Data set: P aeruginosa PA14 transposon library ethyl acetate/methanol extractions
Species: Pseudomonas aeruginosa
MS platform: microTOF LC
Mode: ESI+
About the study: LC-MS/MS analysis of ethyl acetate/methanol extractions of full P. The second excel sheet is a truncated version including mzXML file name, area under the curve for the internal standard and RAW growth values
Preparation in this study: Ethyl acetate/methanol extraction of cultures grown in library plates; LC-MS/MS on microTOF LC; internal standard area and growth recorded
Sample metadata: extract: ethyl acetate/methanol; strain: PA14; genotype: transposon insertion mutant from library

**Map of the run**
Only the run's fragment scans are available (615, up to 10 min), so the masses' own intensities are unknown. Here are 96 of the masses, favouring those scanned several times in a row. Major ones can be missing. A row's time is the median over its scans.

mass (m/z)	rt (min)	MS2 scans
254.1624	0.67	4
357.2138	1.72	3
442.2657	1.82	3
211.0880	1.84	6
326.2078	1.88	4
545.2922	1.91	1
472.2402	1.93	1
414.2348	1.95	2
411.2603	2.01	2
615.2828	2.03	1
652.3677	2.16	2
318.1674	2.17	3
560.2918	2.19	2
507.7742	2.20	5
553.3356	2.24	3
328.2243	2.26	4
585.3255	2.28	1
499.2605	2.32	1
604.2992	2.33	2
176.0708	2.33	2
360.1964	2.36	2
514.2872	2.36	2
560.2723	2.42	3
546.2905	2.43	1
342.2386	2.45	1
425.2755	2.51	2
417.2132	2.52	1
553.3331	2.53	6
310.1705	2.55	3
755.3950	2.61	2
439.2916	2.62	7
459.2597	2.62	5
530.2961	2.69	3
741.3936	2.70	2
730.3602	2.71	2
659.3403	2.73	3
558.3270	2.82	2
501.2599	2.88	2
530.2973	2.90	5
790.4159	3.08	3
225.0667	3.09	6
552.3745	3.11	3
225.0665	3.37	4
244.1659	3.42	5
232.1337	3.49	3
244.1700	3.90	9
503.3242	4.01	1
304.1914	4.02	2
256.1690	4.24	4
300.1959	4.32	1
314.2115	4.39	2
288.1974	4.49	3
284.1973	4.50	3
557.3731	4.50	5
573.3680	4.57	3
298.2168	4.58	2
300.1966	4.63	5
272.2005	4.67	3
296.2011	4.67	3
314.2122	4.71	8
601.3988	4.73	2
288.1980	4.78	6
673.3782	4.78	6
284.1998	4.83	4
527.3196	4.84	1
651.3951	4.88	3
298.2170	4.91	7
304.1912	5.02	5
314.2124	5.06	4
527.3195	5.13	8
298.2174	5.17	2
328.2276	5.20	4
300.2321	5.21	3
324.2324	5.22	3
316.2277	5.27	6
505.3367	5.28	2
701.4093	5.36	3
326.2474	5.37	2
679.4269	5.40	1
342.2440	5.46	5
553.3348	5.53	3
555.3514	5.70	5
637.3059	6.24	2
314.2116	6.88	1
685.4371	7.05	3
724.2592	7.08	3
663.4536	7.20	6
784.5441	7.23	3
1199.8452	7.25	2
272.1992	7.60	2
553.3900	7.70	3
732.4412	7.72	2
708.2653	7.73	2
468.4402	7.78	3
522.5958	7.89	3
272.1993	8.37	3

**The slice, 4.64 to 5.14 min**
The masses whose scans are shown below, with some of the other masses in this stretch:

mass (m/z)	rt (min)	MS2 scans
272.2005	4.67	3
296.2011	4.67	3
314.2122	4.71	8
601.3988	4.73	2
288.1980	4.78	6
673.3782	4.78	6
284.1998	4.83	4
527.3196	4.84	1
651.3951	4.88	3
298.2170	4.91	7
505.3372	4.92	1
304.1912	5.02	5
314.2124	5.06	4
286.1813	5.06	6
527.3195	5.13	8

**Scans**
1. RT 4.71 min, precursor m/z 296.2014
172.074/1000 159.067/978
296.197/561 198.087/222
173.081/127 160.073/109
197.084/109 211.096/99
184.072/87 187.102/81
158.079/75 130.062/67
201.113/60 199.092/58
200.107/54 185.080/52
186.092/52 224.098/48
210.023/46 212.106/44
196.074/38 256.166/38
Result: The ion is C20H26NO+. Estimated probability 0.99.
Annotated peaks: 172.074 C11H10NO+; 186.092 C12H12NO+; 200.107 C13H14NO+; 212.106 C14H14NO+

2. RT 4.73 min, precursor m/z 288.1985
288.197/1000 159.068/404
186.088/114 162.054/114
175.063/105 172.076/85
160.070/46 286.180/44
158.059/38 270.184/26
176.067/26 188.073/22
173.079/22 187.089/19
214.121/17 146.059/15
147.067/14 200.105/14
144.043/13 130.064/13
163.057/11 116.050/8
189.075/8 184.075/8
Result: The ion is C18H26NO2+. Estimated probability 1.00. Likely class: Quinolines and derivatives.
Annotated peaks: 158.059 C10H8NO+; 162.054 C9H8NO2+; 172.076 C11H10NO+; 214.121 C14H16NO+; 270.184 C18H24NO+; 288.197 precursor

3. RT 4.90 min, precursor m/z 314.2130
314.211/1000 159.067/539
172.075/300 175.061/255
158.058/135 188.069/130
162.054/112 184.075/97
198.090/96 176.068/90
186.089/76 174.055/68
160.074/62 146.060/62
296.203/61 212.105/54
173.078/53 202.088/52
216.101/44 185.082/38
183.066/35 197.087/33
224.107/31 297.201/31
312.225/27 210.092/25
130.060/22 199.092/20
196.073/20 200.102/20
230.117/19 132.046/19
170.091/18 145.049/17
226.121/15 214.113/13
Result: C20H28NO2+; most likely C20H27NO2 as [M+H]+. No structure assigned. Estimated probability 0.92. Likely class: Quinolines and derivatives.
Annotated peaks: 146.060 C9H8NO+; 158.058 C10H8NO+; 160.074 C10H10NO+; 162.054 C9H8NO2+; 172.075 C11H10NO+; 174.055 C10H8NO2+; 176.068 C10H10NO2+; 188.069 C11H10NO2+; 198.090 C13H12NO+; 202.088 C12H12NO2+; 212.105 C14H14NO+; 216.101 C13H14NO2+; 296.203 C20H26NO+; 314.211 precursor

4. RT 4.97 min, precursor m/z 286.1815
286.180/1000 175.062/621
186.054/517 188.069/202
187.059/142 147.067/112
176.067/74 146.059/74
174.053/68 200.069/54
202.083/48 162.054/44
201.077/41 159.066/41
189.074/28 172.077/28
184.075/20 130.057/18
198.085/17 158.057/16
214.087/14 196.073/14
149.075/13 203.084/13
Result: C18H24NO2+; most likely C18H23NO2 as [M+H]+. No structure assigned. Estimated probability 0.95. Likely class: Quinolines and derivatives.
Candidates for C18H23NO2 [M+H]+, with the chance of each: 1-hydroxy-2-(non-1-en-1-yl)quinolin-4-one, CCCCCCCC=Cc1cc(=O)c2ccccc2n1O 31%; CCCCCCCC=Cc1[nH]c2ccccc2c(=O)c1O (in silico) 12%; not listed 57%
Annotated peaks: 146.059 C9H8NO+; 162.054 C9H8NO2+; 172.077 C11H10NO+; 174.053 C10H8NO2+; 186.054 C11H8NO2+; 188.069 C11H10NO2+; 200.069 C12H10NO2+; 286.180 precursor

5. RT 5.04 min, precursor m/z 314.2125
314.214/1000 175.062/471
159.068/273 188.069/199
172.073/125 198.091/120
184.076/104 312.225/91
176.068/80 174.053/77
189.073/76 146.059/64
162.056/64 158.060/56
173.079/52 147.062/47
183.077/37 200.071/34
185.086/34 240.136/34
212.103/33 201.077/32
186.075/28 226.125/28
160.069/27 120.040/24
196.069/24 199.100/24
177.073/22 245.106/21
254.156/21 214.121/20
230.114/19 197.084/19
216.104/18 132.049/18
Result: C20H28NO2+; most likely C20H27NO2 as [M+H]+. No structure assigned. Estimated probability 0.94. Likely class: Quinolines and derivatives.
Annotated peaks: 146.059 C9H8NO+; 158.060 C10H8NO+; 162.056 C9H8NO2+; 174.053 C10H8NO2+; 184.076 C12H10NO+; 188.069 C11H10NO2+; 198.091 C13H12NO+; 200.071 C12H10NO2+; 214.121 C14H16NO+; 226.125 C15H16NO+; 240.136 C16H18NO+; 254.156 C17H20NO+; 314.214 precursor

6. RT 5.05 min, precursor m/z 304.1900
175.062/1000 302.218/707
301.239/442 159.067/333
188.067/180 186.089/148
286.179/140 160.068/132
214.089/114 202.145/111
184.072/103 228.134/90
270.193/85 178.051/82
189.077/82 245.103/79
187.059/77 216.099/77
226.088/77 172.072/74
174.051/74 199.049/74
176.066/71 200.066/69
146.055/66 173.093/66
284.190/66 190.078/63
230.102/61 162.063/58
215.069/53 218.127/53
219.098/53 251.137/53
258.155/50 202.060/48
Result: The ion is C18H26NO3+. Estimated probability 0.95. Likely class: Quinolines and derivatives.
Annotated peaks: 178.051 C9H8NO3+; 186.089 C12H12NO+; 202.145 C10H20NO3+; 286.179 C18H24NO2+

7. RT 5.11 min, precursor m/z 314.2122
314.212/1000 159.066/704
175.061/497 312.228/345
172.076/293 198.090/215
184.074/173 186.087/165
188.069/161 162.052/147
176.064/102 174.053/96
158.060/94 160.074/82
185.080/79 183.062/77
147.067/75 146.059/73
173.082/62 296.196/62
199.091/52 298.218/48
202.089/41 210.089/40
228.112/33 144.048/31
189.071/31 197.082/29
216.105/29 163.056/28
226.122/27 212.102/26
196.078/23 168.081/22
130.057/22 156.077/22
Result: C20H28NO2+; most likely C20H27NO2 as [M+H]+. No structure assigned. Estimated probability 0.95.
Annotated peaks: 146.059 C9H8NO+; 158.060 C10H8NO+; 160.074 C10H10NO+; 172.076 C11H10NO+; 174.053 C10H8NO2+; 188.069 C11H10NO2+; 198.090 C13H12NO+; 314.212 precursor

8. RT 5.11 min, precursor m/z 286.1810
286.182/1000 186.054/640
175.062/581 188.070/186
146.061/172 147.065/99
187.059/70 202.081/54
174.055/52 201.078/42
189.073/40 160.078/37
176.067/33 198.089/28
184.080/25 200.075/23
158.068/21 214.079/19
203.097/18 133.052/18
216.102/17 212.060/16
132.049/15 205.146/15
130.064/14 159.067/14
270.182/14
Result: C18H24NO2+; most likely C18H23NO2 as [M+H]+. No structure assigned. Estimated probability 0.95. Likely class: Quinolines and derivatives.
Annotated peaks: 146.061 C9H8NO+; 174.055 C10H8NO2+; 186.054 C11H8NO2+; 188.070 C11H10NO2+; 198.089 C13H12NO+; 286.182 precursor

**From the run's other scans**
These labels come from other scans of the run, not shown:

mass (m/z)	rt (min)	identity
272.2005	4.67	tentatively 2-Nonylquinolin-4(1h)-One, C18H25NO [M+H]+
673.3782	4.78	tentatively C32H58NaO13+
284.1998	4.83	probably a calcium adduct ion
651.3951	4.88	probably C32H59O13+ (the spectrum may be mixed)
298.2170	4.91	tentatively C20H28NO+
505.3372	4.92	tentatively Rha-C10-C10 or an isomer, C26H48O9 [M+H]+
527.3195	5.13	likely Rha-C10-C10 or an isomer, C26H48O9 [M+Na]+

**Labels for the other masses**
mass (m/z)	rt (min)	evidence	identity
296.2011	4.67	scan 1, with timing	probably [M+H-H2O]+ of the molecule that gives 314.2122 (C20H27NO2)
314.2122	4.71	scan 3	probably C20H27NO2 [M+H]+
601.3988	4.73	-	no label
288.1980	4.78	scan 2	C18H26NO2+
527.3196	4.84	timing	probably [M+Na]+ of the molecule that gives 505.3372 (tentatively Rha-C10-C10 or an isomer)
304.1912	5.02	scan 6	C18H26NO3+
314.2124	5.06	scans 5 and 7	probably C20H27NO2 [M+H]+
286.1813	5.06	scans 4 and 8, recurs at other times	probably C18H23NO2 [M+H]+ (perhaps background, or a peak's tail)

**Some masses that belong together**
- At 4.71 min, 2 masses probably come from one molecule, C20H27NO2: 314.2122 [M+H]+ and 296.2011 [M+H-H2O]+.
- At 4.92 min, 2 masses probably come from one molecule, tentatively Rha-C10-C10 or an isomer (C26H48O9): 505.3372 [M+H]+ and 527.3196 [M+Na]+.